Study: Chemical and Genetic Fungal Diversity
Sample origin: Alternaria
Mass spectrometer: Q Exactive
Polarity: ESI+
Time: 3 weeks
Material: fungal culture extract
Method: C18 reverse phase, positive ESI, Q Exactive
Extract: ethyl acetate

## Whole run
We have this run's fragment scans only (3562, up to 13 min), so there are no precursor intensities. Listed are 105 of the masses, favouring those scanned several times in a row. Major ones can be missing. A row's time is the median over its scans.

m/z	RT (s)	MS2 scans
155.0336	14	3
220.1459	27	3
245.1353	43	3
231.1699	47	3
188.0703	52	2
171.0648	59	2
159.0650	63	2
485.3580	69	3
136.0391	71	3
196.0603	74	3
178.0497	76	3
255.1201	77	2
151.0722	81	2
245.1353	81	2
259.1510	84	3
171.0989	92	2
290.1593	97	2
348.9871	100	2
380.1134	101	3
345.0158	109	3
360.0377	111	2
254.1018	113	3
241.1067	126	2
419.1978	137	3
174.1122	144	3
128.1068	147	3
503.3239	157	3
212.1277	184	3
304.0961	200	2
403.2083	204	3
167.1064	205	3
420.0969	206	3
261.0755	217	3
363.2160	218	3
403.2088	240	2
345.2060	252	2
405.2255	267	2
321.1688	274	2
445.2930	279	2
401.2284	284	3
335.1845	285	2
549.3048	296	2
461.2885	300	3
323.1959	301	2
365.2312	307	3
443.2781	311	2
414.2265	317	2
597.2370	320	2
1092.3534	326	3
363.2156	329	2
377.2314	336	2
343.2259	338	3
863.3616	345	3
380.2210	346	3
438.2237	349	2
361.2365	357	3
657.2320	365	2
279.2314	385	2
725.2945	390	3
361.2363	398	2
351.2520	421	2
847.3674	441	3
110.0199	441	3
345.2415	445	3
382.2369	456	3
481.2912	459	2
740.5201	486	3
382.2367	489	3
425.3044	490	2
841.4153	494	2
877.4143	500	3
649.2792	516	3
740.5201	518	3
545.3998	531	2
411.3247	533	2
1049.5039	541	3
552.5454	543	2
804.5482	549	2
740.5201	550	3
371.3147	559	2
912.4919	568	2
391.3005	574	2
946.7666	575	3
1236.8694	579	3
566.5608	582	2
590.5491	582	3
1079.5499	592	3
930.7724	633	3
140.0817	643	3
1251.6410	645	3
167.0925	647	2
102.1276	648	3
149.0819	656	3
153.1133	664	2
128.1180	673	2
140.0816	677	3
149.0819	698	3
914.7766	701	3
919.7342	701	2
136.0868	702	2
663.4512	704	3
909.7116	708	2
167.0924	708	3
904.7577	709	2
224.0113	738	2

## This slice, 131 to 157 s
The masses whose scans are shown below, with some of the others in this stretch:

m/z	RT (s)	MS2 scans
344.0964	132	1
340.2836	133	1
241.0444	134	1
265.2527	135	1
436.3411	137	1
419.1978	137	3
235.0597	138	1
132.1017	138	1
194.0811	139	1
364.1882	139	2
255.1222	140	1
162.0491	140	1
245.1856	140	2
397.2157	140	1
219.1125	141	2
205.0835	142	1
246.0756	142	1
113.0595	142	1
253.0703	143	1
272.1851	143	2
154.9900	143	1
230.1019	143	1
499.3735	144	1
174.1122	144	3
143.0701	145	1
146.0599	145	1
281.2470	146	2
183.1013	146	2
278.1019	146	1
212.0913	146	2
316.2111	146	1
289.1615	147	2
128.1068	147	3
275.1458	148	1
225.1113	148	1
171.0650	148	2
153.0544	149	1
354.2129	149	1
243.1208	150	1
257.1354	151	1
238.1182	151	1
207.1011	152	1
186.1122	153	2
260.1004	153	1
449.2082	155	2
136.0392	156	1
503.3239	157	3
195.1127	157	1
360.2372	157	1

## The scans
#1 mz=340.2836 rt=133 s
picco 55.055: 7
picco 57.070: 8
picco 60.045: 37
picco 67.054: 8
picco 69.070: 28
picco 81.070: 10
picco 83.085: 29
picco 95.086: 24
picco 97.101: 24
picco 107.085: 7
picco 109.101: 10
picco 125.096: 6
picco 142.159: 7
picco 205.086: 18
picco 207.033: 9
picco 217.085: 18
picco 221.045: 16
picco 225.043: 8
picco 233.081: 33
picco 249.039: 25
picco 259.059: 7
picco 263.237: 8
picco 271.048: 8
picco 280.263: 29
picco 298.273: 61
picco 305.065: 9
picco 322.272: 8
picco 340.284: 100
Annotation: The ion is C20H38NO3+.

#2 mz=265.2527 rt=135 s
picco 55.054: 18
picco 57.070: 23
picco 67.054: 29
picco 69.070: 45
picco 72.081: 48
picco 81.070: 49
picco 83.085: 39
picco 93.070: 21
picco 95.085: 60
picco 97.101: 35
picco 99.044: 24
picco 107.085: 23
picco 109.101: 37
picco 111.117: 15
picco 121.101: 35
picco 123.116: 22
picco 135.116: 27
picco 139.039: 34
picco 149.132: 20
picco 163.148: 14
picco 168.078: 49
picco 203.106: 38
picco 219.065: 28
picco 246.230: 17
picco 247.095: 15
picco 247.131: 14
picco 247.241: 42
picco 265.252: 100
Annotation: The ion is C18H33O+.

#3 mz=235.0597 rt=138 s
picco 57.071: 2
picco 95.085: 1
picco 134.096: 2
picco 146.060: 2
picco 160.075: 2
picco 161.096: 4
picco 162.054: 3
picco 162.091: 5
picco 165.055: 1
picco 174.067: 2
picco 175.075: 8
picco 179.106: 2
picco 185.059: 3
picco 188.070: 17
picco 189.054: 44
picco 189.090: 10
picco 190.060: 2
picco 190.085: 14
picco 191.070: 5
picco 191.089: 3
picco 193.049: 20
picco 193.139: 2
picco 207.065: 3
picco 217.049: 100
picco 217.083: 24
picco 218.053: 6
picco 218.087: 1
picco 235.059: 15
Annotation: Ion C12H11O5+, likely [M+H]+ of C12H10O5; structure open.
Possible structures for C12H10O5 [M+H]+ (probability):
Cc1cc(=O)c2c(CC(=O)O)cc(O)cc2o1: 0.12
Anhydrobrazilic Acid, COc1ccc2c(=O)c(CC(=O)O)coc2c1: 0.08
6-acetyl-5,7-dihydroxy-2-methylchromen-4-one, CC(=O)c1c(O)cc2oc(C)cc(=O)c2c1O: 0.04
other: 0.76

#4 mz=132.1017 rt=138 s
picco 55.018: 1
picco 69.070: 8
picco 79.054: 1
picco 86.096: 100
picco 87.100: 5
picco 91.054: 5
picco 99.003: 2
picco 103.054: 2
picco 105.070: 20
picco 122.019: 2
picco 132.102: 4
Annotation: Assigned product ions: 86.096 C5H12N+, 69.070 C5H9+. Ion C6H14NO2+, likely [M+H]+ of C6H13NO2; structure open. Class: Carboxylic acids and derivatives.
Possible structures for C6H13NO2 [M+H]+ (probability):
Leucine, CC(C)CC(N)C(=O)O: 0.15
Isoleucine, CCC(C)C(N)C(=O)O: 0.04
Norleucine, CCCCC(N)C(=O)O: 0.04
other: 0.77

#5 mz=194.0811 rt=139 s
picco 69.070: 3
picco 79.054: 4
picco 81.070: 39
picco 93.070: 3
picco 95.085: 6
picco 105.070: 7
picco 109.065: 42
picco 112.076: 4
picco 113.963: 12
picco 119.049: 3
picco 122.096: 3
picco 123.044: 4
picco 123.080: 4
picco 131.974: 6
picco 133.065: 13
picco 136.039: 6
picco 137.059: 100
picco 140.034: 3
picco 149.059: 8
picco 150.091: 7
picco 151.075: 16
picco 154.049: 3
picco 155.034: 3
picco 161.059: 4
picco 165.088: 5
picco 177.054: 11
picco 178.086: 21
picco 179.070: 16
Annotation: The ion is C10H12NO3+.

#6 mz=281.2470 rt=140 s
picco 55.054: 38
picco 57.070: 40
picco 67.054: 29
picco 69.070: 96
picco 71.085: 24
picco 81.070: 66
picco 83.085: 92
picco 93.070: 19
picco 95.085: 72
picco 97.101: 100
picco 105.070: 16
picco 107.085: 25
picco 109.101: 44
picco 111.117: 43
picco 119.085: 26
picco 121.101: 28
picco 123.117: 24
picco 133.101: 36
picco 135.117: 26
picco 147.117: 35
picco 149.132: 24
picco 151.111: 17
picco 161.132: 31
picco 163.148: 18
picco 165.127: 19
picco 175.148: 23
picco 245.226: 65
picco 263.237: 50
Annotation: Assigned ions: 97.101 C7H13+, 95.085 C7H11+, 83.085 C6H11+, 69.070 C5H9+. The ion is C18H33O2+. Class: Fatty Acyls.

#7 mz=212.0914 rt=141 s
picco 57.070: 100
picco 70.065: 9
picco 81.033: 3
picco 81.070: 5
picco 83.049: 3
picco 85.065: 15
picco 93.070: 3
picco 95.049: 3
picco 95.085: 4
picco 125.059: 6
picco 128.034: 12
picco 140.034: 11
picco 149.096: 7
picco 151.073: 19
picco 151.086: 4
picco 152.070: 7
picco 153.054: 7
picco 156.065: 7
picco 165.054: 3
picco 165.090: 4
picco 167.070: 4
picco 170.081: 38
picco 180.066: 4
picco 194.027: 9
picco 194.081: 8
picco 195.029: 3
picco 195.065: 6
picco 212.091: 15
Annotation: The ion is C10H14NO4+.

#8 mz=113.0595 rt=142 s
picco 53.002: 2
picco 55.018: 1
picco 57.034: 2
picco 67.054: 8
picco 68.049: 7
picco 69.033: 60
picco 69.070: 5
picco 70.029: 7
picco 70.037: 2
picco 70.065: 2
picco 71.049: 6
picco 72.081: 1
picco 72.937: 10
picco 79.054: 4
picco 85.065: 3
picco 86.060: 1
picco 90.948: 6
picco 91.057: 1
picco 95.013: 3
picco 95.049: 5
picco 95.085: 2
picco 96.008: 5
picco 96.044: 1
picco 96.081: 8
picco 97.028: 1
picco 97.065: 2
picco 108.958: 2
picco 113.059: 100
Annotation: The ion is C6H9O2+.
Possible structures for C6H10O3 [M+H-H2O]+ (probability):
(Hydroxyethyl)methacrylate, C=C(C)C(=O)OCCO: 0.14
other: 0.86

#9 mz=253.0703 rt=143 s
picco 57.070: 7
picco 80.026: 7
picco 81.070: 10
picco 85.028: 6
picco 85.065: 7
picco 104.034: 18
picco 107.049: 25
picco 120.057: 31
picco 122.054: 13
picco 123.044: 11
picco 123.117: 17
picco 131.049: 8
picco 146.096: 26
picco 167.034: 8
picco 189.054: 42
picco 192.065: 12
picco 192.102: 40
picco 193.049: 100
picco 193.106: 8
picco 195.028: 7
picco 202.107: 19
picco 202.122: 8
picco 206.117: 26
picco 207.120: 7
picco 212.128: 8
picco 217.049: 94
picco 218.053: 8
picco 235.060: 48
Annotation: Assigned product ions: 235.060 C12H11O5+, 217.049 C12H9O4+, 193.049 C10H9O4+, 189.054 C11H9O3+. Ion C12H13O6+, likely [M+H]+ of C12H12O6; structure open.
Possible structures for C12H12O6 [M+H]+ (probability):
CC1(O)CC(=O)c2c(CC(=O)O)cc(O)cc2O1 (in silico): 0.12
other: 0.88

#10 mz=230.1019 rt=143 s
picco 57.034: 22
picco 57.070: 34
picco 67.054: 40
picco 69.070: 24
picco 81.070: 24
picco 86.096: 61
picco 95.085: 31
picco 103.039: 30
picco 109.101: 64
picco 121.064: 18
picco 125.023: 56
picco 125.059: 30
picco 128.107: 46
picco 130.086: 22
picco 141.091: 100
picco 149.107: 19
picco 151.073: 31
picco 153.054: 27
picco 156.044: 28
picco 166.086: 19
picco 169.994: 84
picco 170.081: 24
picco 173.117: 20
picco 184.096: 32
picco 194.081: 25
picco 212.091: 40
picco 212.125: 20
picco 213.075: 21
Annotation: The ion is C10H16NO5+.

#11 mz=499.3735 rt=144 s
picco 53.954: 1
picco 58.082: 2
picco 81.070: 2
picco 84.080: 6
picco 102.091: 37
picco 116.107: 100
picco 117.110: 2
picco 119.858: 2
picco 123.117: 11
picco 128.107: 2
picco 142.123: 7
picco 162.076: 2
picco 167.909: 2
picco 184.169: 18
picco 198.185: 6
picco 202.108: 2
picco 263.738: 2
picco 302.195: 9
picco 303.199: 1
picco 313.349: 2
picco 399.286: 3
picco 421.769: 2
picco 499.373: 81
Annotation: Assigned product ions: 184.169 C11H22NO+, 123.117 C9H15+, 116.107 C6H14NO+, 102.091 C5H12NO+. Ion C27H51N2O6+, likely [M+H]+ of C27H50N2O6; structure open.

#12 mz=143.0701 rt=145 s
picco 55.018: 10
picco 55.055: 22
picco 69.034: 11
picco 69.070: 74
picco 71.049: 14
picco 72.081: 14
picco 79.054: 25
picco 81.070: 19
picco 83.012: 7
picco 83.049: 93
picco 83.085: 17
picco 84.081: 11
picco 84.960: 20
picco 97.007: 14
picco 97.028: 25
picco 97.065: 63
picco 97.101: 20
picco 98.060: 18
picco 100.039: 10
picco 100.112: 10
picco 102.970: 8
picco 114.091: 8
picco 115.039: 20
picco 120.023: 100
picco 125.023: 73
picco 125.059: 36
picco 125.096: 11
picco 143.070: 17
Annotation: Neutral losses: H2O to 125.059, CH2O2 to 97.065, C2H4O2 to 83.049, C2H2O3 to 69.070. By mass alone: 125.059 C7H9O2+, 97.065 C6H9O+, 97.028 C5H5O2+, 83.049 C5H7O+, 69.070 C5H9+.

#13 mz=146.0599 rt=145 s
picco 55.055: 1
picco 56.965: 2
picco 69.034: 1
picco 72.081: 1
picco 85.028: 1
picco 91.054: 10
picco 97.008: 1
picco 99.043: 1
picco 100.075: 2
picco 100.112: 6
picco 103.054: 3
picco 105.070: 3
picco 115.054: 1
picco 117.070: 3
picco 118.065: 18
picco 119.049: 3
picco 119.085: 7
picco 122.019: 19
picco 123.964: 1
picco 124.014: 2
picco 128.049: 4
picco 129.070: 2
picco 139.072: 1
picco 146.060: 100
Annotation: Neutral losses: H2O to 128.049, HCN to 119.049, CO to 118.065, HNCO to 103.054. Best ion formula, uncertain: C9H8NO+.

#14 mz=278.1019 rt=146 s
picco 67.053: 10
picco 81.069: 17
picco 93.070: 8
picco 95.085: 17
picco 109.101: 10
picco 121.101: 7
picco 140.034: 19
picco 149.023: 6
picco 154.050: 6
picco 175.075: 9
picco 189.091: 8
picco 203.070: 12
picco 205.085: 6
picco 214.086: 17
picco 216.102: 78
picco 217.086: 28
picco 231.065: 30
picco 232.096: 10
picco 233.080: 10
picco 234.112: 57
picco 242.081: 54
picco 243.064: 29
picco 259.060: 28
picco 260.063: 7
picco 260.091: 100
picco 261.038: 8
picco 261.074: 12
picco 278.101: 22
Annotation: The ion is C14H16NO5+.

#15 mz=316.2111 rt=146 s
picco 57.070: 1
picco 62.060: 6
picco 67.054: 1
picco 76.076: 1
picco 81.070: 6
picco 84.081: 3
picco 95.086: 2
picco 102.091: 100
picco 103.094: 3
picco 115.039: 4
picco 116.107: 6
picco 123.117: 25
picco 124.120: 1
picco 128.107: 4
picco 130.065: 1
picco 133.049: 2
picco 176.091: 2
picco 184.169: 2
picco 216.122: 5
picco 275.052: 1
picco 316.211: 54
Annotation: Peaks explained: 123.117 C9H15+, 102.091 C5H12NO+. Tentatively COC(=O)CCC(=O)OCCN1C(C)(C)CC(O)CC1(C)C or a related isomer (C16H29NO5, [M+H]+). Class: Fatty Acyls.
Possible structures for C16H29NO5 [M+H]+ (probability):
COC(=O)CCC(=O)OCCN1C(C)(C)CC(O)CC1(C)C: 0.21
C=C(CC(=O)OC)OOCCN1C(C)(C)CC(O)CC1(C)C: 0.06
COC(=O)CCC(=O)OCCN1C(C)(C)CCC(O)C1(C)C: 0.05
COC(=O)CCC(=O)OC1CC(C)(C)N(CCO)C(C)(C)C1 (in silico): 0.03
other: 0.65

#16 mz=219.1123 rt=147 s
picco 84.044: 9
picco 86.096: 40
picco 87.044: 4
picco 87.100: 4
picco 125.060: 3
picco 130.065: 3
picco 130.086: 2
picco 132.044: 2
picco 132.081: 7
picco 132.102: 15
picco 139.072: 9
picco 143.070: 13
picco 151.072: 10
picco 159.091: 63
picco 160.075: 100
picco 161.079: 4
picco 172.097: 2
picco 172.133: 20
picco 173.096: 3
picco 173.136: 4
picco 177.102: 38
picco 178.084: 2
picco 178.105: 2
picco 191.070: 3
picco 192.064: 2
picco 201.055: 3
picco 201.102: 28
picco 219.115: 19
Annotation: Fragment formulas: 201.102 C12H13N2O+, 177.102 C10H13N2O+, 160.075 C10H10NO+, 159.091 C10H11N2+. Ion C12H15N2O2+, likely [M+H]+ of C12H14N2O2; structure open.

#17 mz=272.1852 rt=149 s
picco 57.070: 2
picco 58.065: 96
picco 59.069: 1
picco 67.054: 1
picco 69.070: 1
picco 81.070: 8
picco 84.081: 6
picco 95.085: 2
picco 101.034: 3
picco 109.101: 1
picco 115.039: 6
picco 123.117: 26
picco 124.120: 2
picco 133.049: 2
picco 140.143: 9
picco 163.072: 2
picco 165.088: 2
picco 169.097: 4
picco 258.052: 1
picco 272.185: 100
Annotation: Assigned product ions: 140.143 C9H18N+, 123.117 C9H15+, 81.070 C6H9+, 58.065 C3H8N+. Ion C14H26NO4+, likely [M+H]+ of C14H25NO4; structure open. Class: Fatty Acyls.
Possible structures for C14H25NO4 [M+H]+ (probability):
COC(=O)CCC(=O)OC1CC(C)(C)NC(C)(C)C1: 0.25
CC1(C)CC(OC(=O)CCCC(=O)O)CC(C)(C)N1: 0.23
CC(CC(=O)OC1CC(C)(C)NC(C)(C)C1)C(=O)O: 0.04
other: 0.48

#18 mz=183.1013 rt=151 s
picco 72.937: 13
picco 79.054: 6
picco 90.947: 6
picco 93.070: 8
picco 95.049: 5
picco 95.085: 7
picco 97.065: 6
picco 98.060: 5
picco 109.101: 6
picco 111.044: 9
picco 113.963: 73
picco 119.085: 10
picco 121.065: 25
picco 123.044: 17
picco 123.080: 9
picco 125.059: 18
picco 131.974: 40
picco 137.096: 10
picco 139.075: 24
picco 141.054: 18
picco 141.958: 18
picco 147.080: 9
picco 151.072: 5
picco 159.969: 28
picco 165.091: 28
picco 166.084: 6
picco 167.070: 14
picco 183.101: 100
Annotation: Neutral losses: H2O to 165.091, C3H6 to 141.054, CH2O2 to 137.096, CH2O2 + H2O to 119.085. Assigned ions: 165.091 C10H13O2+, 141.054 C7H9O3+, 139.075 C8H11O2+, 121.065 C8H9O+. The ion is C10H15O3+.
Possible structures for C10H14O3 [M+H]+ (probability):
schizonepetin, CC1=C2CCC(C)CC2(O)OC1=O: 0.04
O=C1CCC2C1CCC21OCCO1: 0.04
Ramulosin, CC1CC2CCCC(O)=C2C(=O)O1: 0.04
5-(4-methyl-5-oxo-2H-furan-3-yl)pentanal, CC1=C(CCCCC=O)COC1=O: 0.03
other: 0.85

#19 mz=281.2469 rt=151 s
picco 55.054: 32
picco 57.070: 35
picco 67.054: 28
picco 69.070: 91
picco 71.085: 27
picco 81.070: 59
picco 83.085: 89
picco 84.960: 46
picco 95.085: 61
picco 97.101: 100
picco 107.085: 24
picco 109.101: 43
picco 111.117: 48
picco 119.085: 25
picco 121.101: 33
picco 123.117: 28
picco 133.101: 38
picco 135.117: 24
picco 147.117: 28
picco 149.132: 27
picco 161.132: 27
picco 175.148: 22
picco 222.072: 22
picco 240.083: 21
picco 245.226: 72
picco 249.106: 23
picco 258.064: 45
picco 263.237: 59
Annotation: Fragments: 97.101 C7H13+, 83.085 C6H11+, 69.070 C5H9+. The ion is C18H33O2+. Class: Fatty Acyls.

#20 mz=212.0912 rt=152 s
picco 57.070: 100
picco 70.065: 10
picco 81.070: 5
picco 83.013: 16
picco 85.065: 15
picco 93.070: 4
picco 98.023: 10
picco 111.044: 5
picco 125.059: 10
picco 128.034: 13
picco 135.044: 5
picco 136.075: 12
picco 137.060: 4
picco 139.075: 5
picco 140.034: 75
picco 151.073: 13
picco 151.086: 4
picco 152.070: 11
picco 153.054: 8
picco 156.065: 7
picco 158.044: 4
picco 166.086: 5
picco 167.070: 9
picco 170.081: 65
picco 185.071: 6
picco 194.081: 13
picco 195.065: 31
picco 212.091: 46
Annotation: Assigned product ions: 195.065 C10H11O4+, 170.081 C8H12NO3+, 140.034 C6H6NO3+, 57.070 C4H9+. The ion is C10H14NO4+.

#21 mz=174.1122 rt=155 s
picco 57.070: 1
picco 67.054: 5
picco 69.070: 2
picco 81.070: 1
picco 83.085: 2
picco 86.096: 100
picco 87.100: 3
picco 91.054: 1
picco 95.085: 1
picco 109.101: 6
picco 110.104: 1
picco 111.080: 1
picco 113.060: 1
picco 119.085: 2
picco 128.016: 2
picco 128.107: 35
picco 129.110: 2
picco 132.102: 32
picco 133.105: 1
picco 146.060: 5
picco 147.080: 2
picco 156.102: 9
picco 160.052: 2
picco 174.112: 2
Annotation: Neutral formula C8H15NO3 ([M+H]+); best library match N-acetyl-l-leucine, SMILES CC(=O)NC(CC(C)C)C(=O)O. The spectrum does not separate it from N-Acetyl-D-allo-isoleucine (CCC(C)C(NC(C)=O)C(=O)O).

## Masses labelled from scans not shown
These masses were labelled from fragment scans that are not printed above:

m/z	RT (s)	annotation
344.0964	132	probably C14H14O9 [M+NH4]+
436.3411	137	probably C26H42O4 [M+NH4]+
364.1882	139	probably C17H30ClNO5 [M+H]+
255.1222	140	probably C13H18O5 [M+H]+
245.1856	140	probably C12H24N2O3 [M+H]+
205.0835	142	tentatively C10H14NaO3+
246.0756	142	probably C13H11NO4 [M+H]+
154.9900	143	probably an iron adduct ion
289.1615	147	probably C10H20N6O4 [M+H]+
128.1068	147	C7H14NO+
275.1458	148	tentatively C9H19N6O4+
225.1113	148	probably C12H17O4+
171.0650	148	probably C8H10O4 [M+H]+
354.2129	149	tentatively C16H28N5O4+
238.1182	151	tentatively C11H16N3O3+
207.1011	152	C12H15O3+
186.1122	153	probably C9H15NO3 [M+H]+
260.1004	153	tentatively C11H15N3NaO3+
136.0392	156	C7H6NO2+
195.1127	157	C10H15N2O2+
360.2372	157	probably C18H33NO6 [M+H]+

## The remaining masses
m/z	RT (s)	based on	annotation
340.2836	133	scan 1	C20H38NO3+
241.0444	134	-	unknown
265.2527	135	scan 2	C18H33O+
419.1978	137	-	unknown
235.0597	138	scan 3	probably C12H10O5 [M+H]+
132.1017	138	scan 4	probably C6H13NO2 [M+H]+
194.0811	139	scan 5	C10H12NO3+
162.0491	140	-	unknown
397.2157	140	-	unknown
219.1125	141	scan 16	probably C12H14N2O2 [M+H]+
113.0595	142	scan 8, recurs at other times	C6H9O2+ (perhaps background, or a peak's tail)
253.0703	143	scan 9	probably C12H12O6 [M+H]+
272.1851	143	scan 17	probably C14H25NO4 [M+H]+
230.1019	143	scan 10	C10H16NO5+
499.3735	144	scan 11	probably C27H50N2O6 [M+H]+
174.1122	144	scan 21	putatively N-acetyl-l-leucine or an isomer, C8H15NO3 [M+H]+
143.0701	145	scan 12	unknown
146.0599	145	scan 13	tentatively C9H8NO+
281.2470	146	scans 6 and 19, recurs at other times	C18H33O2+ (perhaps background, or a peak's tail)
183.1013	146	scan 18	C10H15O3+
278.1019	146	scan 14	C14H16NO5+
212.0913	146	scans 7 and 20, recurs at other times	C10H14NO4+ (perhaps background, or a peak's tail)
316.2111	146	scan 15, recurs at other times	tentatively COC(=O)CCC(=O)OCCN1C(C)(C)CC(O)CC1(C)C or an isomer, C16H29NO5 [M+H]+, usually a lab contaminant (perhaps background, or a peak's tail)
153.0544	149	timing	probably [M+H-H2O]+ of the molecule that gives 171.0650 (C8H10O4)
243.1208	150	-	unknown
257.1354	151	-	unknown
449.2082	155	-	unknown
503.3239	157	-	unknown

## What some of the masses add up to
- At 148 s, 2 masses probably come from one molecule, C8H10O4: 171.0650 [M+H]+ and 153.0544 [M+H-H2O]+.